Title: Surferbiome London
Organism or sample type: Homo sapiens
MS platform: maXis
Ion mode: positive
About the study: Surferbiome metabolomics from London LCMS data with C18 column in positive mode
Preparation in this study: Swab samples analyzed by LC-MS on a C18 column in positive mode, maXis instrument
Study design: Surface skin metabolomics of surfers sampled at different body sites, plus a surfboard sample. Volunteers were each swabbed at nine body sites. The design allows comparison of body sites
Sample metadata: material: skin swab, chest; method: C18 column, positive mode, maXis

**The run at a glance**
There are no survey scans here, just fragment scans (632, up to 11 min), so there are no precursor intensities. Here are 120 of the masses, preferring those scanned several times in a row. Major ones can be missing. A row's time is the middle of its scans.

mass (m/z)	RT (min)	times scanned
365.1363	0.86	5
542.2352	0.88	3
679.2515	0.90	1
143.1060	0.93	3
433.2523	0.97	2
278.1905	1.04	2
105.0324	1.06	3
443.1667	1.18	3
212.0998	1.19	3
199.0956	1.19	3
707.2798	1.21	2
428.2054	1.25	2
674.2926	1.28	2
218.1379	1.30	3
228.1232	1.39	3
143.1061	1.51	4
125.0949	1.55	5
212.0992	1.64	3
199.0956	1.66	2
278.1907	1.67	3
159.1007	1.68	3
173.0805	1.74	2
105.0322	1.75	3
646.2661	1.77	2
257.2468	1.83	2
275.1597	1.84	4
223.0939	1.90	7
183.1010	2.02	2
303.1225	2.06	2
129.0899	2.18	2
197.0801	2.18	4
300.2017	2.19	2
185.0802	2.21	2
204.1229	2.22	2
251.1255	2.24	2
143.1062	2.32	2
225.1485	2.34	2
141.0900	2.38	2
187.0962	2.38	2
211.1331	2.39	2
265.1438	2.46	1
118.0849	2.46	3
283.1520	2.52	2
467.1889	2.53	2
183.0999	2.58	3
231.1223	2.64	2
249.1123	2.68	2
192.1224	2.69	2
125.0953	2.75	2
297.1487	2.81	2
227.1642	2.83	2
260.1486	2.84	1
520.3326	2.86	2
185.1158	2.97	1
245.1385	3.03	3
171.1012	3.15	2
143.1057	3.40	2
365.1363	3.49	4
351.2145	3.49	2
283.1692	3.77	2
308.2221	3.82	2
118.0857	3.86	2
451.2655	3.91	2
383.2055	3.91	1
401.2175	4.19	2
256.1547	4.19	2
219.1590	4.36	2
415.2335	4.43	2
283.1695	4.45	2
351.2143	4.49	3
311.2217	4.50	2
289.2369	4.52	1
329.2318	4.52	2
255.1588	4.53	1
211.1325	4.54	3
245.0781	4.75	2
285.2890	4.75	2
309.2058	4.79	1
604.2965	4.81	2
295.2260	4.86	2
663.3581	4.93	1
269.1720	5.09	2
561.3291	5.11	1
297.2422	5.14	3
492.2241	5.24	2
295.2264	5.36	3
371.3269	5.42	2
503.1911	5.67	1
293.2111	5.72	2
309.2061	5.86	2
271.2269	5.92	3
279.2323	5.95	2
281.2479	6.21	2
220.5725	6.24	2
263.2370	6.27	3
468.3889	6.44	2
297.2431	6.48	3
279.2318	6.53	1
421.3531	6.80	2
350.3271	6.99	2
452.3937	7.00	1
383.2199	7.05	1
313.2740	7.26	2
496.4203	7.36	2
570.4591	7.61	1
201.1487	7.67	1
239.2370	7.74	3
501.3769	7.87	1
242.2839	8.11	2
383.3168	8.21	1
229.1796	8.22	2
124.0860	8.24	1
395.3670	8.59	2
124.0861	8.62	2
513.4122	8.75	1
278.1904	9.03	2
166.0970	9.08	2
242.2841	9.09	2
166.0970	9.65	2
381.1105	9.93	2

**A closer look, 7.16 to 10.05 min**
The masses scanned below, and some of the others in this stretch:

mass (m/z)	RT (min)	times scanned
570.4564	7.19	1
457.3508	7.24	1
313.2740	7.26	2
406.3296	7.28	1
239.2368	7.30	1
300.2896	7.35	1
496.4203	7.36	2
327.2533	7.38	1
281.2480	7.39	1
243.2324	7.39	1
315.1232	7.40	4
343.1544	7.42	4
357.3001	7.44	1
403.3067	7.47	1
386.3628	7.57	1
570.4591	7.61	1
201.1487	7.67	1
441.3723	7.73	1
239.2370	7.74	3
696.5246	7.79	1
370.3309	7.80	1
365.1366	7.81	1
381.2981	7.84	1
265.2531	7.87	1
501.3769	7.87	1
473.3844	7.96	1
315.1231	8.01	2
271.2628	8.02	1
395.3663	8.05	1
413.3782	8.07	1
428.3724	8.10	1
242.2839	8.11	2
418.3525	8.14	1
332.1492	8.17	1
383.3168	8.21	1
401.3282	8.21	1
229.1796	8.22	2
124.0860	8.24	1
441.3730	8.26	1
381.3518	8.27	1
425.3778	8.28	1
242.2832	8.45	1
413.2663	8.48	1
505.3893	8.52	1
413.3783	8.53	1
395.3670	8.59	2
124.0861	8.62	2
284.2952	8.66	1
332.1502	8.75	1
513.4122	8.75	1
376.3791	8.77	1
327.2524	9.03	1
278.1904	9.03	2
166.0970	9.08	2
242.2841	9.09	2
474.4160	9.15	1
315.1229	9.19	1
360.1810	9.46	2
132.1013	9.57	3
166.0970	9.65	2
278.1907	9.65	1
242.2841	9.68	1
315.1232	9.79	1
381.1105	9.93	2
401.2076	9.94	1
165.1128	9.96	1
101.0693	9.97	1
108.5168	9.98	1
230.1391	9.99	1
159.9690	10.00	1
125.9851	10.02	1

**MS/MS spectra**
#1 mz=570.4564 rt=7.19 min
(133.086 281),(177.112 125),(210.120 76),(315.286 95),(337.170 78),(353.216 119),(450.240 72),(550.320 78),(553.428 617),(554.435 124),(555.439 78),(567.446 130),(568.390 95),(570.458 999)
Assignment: Precursor loses NH3 to 553.428.

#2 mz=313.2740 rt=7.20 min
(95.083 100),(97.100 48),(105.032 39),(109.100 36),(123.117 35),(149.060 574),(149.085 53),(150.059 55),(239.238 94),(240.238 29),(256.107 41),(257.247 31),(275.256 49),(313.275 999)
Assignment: Ion formula probably C19H37O3+.

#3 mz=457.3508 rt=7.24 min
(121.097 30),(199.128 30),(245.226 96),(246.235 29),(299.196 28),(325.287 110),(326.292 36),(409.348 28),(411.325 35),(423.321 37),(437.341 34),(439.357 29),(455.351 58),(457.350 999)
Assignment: Precursor loses HF to 437.341. Small ions: 121.097 C4H13N2O2+.

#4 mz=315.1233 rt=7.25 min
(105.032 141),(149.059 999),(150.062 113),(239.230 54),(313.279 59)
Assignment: Tentatively Diethylene glycol dibenzoate, O=C(OCCOCCOC(=O)c1ccccc1)c1ccccc1 or a related isomer (C18H18O5, [M+H]+). A better scan would help confirm this.
Structure candidates for C18H18O5 [M+H]+, most likely first:
  Diethylene glycol dibenzoate, O=C(OCCOCCOC(=O)c1ccccc1)c1ccccc1: 0.35
  not listed: 0.65
Peaks:
  105.032: C7H5O+
  149.059: C9H9O2+

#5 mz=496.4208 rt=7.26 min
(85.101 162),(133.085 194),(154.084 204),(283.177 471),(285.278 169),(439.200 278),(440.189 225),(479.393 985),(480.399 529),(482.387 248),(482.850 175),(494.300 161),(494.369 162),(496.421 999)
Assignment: C26H58NO7+; most likely C26H54O7 as [M+NH4]+. No structure assigned.

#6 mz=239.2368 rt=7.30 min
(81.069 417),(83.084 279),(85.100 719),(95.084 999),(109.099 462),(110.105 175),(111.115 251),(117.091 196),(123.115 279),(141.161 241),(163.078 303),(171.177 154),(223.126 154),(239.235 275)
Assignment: Small ions: 81.069 C6H9+.

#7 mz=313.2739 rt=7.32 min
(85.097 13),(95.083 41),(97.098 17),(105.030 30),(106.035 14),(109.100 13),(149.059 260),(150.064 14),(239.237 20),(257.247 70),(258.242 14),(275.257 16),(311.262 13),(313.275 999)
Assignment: Ion formula probably C19H37O3+. A better scan would help confirm this.

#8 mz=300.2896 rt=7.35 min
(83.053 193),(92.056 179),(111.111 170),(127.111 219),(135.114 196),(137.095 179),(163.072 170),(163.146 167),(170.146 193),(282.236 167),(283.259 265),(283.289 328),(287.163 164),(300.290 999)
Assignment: Ion formula C18H38NO2+; adduct and structure open. Some main peaks are unassigned, so the spectrum may be mixed.

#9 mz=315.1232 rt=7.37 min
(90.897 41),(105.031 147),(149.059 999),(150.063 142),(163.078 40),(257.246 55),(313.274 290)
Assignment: Tentatively Diethylene glycol dibenzoate, O=C(OCCOCCOC(=O)c1ccccc1)c1ccccc1 or a related isomer (C18H18O5, [M+H]+).
Structure candidates for C18H18O5 [M+H]+, most likely first:
  Diethylene glycol dibenzoate, O=C(OCCOCCOC(=O)c1ccccc1)c1ccccc1: 0.43
  not listed: 0.57
Peaks:
  149.059: C9H9O2+

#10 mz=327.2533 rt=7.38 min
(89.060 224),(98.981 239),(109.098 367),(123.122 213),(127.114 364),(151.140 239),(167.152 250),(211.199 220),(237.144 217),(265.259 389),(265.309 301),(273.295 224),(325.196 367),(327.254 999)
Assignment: Ion formula probably C19H35O4+. The call may need more than this one scan. Some main peaks are unassigned, so the spectrum may be mixed.

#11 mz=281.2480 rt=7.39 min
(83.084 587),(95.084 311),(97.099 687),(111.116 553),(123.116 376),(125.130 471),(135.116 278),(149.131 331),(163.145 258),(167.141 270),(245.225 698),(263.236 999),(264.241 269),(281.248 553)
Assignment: Ion formula C18H33O2+; adduct and structure open. Possibly formed in the source.

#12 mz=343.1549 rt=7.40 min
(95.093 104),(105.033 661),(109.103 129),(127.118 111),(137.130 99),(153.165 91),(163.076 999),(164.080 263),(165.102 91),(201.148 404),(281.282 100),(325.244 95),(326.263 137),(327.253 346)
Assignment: Ion formula C20H23O5+; adduct and structure open.

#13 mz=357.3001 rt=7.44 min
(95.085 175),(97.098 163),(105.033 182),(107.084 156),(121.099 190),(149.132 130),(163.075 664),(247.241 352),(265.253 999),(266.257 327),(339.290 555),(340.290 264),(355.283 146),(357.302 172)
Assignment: A weak lead: MG 18:1, C21H40O4, [M+H]+.
Peaks:
  95.085: C7H11+
  105.033: C7H5O+
  107.084: C8H11+
  149.132: C11H17+
  247.241: C18H31+
  265.253: C18H33O+ loss of C3H8O3
  339.290: C21H39O3+ loss of H2O
  357.302: C21H41O4+ precursor

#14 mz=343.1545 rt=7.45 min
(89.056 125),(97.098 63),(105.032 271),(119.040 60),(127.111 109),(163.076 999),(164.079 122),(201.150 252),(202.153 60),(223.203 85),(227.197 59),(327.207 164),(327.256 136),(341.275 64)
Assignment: Likely Di(propylene glycol) dibenzoate, CC(COCC(C)OC(=O)c1ccccc1)OC(=O)c1ccccc1 or a close isomer (C20H22O5, [M+H]+).
Structure candidates for C20H22O5 [M+H]+, most likely first:
  Di(propylene glycol) dibenzoate, CC(COCC(C)OC(=O)c1ccccc1)OC(=O)c1ccccc1: 0.43
  3-(3-benzoyloxypropoxy)propyl benzoate, O=C(OCCCOCCCOC(=O)c1ccccc1)c1ccccc1: 0.07
  2-(2-benzoyloxypropoxy)propyl benzoate, CC(COC(=O)c1ccccc1)OCC(C)OC(=O)c1ccccc1: 0.05
  not listed: 0.45
Peaks:
  127.111: C8H15O+
  163.076: C10H11O2+

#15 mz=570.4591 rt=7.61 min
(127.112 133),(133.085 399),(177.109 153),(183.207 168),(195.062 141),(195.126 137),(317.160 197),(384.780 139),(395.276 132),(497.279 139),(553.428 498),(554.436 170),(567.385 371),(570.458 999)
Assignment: Ion formula probably C29H64NO9+. The call may need more than this one scan.

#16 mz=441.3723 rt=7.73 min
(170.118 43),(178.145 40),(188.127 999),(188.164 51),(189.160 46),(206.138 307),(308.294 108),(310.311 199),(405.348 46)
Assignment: Ion formula probably C30H49O2+. Some main peaks are unassigned, so the spectrum may be mixed.

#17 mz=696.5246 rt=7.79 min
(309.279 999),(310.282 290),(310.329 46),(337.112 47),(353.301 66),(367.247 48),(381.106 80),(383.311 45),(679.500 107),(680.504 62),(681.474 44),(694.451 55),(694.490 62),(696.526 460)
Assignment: Ion formula probably C36H74NO11+.
Structure candidates for C36H70O11 [M+NH4]+, most likely first:
  CCCCCCCCC=CCCCCCCCC(=O)OCCOCCOCCOCCOCCOCCOCCOCCOCCO: 0.29
  not listed: 0.71
Peaks:
  309.279: C20H37O2+
  337.112: C13H21O10+
  367.247: C21H35O5+
  679.500: C36H71O11+ loss of NH3
  696.526: C36H74NO11+ precursor

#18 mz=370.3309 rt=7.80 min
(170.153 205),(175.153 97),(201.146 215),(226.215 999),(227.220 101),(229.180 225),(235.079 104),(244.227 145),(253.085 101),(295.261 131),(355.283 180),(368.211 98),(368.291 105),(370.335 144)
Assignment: Ion formula probably C22H44NO3+.
Peaks:
  170.153: C10H20NO+
  226.215: C14H28NO+
  229.180: C13H25O3+
  244.227: C14H30NO2+
  295.261: C19H35O2+ loss of C3H9NO

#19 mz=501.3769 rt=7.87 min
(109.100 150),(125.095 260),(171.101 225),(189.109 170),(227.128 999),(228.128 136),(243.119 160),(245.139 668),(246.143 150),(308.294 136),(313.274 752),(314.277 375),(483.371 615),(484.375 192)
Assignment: Ion formula probably C28H53O7+. This ion alone may not settle the call.
Peaks:
  109.100: C8H13+
  125.095: C8H13O+
  171.101: C9H15O3+
  227.128: C12H19O4+
  245.139: C12H21O5+
  313.274: C19H37O3+

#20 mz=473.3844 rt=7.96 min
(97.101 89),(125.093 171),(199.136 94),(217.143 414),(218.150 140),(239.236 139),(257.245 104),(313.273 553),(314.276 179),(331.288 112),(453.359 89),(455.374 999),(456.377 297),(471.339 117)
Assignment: Ion formula probably C27H53O6+.
Peaks:
  97.101: C7H13+
  217.143: C11H21O4+
  239.236: C16H31O+
  313.273: C19H37O3+
  455.374: C27H51O5+ loss of H2O

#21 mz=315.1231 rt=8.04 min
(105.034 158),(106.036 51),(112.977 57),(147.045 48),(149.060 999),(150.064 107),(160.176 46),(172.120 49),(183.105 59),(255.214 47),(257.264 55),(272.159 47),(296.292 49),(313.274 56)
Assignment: Tentatively Diethylene glycol dibenzoate, O=C(OCCOCCOC(=O)c1ccccc1)c1ccccc1 or a related isomer (C18H18O5, [M+H]+). A better scan would help confirm this.
Structure candidates for C18H18O5 [M+H]+, most likely first:
  Diethylene glycol dibenzoate, O=C(OCCOCCOC(=O)c1ccccc1)c1ccccc1: 0.31
  not listed: 0.69
Peaks:
  105.034: C7H5O+
  149.060: C9H9O2+

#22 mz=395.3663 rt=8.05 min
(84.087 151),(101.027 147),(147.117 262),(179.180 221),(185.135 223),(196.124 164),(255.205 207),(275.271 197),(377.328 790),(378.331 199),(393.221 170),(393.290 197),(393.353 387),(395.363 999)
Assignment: Ion formula probably C29H47+. This ion alone may not settle the call. Some main peaks are unassigned, so the spectrum may be mixed.

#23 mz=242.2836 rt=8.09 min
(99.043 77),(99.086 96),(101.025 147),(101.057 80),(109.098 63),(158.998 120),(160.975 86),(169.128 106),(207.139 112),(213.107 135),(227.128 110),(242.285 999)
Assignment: Ion formula probably C16H36N+. A better scan would help confirm this.

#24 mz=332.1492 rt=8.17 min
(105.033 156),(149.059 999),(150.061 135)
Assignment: Ion formula probably C18H22NO5+. A better scan would help confirm this.
Peaks:
  105.033: C7H5O+
  149.059: C9H9O2+

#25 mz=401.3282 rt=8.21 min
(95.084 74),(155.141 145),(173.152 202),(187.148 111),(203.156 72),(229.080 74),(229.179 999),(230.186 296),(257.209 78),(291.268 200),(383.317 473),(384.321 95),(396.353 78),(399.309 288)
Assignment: Ion formula probably C23H45O5+.
Peaks:
  173.152: C10H21O2+
  187.148: C14H19+
  229.179: C13H25O3+
  257.209: C15H29O3+
  291.268: C20H35O+

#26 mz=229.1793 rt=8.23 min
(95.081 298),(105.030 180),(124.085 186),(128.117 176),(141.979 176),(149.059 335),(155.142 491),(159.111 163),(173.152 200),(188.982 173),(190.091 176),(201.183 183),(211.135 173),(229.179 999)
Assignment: Ion formula probably C13H25O3+. Some main peaks are unassigned, so the spectrum may be mixed.

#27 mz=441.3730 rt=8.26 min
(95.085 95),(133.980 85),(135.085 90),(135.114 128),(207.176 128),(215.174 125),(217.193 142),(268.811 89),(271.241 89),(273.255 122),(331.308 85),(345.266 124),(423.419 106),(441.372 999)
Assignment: Ion formula C30H49O2+; adduct and structure open.

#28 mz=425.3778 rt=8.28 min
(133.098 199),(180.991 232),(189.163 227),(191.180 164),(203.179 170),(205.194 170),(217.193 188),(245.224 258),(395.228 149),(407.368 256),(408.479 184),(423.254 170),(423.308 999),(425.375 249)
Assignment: Ion formula probably C30H49O+. Some main peaks are unassigned, so the spectrum may be mixed.

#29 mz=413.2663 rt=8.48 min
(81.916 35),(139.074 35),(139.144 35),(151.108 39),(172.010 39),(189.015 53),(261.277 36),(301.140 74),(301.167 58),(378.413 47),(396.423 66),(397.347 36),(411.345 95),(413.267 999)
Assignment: Ion formula probably C24H38NaO4+.

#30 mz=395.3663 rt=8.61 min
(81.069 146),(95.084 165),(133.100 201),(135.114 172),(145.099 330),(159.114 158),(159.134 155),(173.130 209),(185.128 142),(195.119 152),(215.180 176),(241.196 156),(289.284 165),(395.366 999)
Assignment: Ion formula C29H47+; adduct and structure open. A better scan would help confirm this. Some main peaks are unassigned, so the spectrum may be mixed.

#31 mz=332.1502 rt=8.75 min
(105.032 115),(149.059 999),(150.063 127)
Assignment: Ion formula probably C18H22NO5+. This ion alone may not settle the call.
Peaks:
  149.059: C9H9O2+

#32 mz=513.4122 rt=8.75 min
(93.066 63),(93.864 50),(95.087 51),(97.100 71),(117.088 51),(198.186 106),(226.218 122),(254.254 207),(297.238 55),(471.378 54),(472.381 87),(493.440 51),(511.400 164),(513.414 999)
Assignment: Ion formula probably C28H58NaO6+. This ion alone may not settle the call.

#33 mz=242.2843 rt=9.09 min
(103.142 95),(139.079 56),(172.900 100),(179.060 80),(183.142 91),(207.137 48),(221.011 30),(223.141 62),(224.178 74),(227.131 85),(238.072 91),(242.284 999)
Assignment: Ion formula probably C16H36N+.

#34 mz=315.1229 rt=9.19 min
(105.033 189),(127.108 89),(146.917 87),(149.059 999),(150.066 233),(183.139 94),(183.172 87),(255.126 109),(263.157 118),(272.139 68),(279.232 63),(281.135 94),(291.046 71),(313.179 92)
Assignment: Tentatively Diethylene glycol dibenzoate, O=C(OCCOCCOC(=O)c1ccccc1)c1ccccc1 or a related isomer (C18H18O5, [M+H]+). A better scan would help confirm this.
Structure candidates for C18H18O5 [M+H]+, most likely first:
  Diethylene glycol dibenzoate, O=C(OCCOCCOC(=O)c1ccccc1)c1ccccc1: 0.31
  not listed: 0.69
Peaks:
  105.033: C7H5O+
  149.059: C9H9O2+

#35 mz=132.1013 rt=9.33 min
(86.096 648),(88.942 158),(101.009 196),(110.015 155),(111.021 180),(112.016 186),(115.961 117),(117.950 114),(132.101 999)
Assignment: C6H14NO2+; most likely C6H13NO2 as [M+H]+. No structure assigned.

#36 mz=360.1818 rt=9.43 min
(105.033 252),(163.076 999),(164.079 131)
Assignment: Ion formula C20H26NO5+; adduct and structure open. A better scan would help confirm this.
Peaks:
  105.033: C7H5O+
  163.076: C10H11O2+

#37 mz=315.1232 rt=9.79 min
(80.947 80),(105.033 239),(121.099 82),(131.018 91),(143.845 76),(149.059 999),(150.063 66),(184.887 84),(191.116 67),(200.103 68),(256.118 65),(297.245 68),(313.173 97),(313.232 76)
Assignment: C18H19O5+; most likely C18H18O5 as [M+H]+. No structure assigned.
Structure candidates for C18H18O5 [M+H]+, most likely first:
  Diethylene glycol dibenzoate, O=C(OCCOCCOC(=O)c1ccccc1)c1ccccc1: 0.43
  not listed: 0.57
Peaks:
  105.033: C7H5O+
  149.059: C9H9O2+

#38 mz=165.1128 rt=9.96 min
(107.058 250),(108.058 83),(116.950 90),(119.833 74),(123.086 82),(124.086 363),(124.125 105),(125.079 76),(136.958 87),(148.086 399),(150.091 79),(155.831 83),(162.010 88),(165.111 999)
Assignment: Ion formula C8H13N4+; adduct and structure open. A better scan would help confirm this.

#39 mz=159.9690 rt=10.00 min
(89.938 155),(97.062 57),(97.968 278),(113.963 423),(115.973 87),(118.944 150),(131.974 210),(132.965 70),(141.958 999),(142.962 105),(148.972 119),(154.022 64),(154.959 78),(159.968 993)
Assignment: Reads as inorganic or metal-containing ion.

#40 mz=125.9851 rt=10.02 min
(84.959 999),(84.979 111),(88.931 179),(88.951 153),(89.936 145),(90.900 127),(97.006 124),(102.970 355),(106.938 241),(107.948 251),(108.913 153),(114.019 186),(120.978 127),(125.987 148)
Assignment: Reads as inorganic or metal-containing ion.

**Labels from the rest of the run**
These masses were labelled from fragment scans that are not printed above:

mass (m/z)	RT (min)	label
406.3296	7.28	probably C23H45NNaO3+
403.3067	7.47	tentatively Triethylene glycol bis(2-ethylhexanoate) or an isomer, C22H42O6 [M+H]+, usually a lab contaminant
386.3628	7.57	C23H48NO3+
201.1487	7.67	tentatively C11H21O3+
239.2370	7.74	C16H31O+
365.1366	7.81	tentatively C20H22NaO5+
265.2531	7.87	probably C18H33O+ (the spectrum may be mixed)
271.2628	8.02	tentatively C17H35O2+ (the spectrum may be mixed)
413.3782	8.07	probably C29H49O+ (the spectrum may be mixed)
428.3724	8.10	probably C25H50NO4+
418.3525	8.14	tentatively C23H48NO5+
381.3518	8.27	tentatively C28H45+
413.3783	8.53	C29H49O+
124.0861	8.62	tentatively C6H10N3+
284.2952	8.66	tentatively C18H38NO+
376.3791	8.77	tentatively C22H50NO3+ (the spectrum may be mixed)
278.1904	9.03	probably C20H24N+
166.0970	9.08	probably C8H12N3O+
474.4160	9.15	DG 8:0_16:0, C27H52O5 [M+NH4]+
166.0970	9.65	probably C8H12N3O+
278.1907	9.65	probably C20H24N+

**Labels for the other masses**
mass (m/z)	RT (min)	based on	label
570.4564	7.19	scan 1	not assigned
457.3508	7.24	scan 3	not assigned
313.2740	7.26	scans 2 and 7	tentatively C19H37O3+
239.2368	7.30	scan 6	not assigned
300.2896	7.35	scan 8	probably C18H38NO2+ (the spectrum may be mixed)
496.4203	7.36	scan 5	probably C26H54O7 [M+NH4]+
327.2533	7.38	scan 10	tentatively C19H35O4+ (the spectrum may be mixed)
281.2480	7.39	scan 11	probably C18H33O2+
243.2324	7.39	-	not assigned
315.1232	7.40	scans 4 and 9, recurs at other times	tentatively Diethylene glycol dibenzoate or an isomer, C18H18O5 [M+H]+, usually a lab contaminant (perhaps background, or a peak's tail)
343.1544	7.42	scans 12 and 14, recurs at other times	likely Di(propylene glycol) dibenzoate or an isomer, C20H22O5 [M+H]+, usually a lab contaminant (perhaps background, or a peak's tail)
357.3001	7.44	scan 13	tentatively MG 18:1, C21H40O4 [M+H]+
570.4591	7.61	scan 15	tentatively C29H64NO9+
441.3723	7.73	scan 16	tentatively C30H49O2+ (the spectrum may be mixed)
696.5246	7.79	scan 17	tentatively C36H74NO11+
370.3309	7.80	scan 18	tentatively C22H44NO3+
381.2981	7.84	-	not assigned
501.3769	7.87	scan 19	tentatively C28H53O7+
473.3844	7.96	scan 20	tentatively C27H53O6+
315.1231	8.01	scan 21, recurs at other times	tentatively Diethylene glycol dibenzoate or an isomer, C18H18O5 [M+H]+, usually a lab contaminant (perhaps background, or a peak's tail)
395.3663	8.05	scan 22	tentatively C29H47+ (the spectrum may be mixed)
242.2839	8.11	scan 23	tentatively C16H36N+
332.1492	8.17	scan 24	tentatively C18H22NO5+
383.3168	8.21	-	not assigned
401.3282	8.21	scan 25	tentatively C23H45O5+
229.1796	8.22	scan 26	tentatively C13H25O3+ (the spectrum may be mixed)
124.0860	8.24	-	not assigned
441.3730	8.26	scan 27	probably C30H49O2+
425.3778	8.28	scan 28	tentatively C30H49O+ (the spectrum may be mixed)
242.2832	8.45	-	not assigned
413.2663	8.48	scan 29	tentatively C24H38NaO4+
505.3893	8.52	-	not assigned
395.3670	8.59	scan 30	probably C29H47+ (the spectrum may be mixed)
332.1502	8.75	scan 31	tentatively C18H22NO5+
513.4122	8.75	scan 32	tentatively C28H58NaO6+
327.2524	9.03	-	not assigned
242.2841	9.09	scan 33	tentatively C16H36N+
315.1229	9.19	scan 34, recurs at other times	tentatively Diethylene glycol dibenzoate or an isomer, C18H18O5 [M+H]+, usually a lab contaminant (perhaps background, or a peak's tail)
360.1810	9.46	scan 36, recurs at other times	probably C20H26NO5+ (perhaps background, or a peak's tail)
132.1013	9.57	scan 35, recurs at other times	probably C6H13NO2 [M+H]+ (perhaps background, or a peak's tail)
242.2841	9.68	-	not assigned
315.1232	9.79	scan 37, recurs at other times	probably C18H18O5 [M+H]+ (perhaps background, or a peak's tail)
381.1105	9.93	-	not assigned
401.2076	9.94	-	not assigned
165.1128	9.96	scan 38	probably C8H13N4+
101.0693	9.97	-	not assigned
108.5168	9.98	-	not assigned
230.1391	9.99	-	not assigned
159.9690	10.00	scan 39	probably an inorganic or metal-containing ion
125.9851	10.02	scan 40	probably an inorganic or metal-containing ion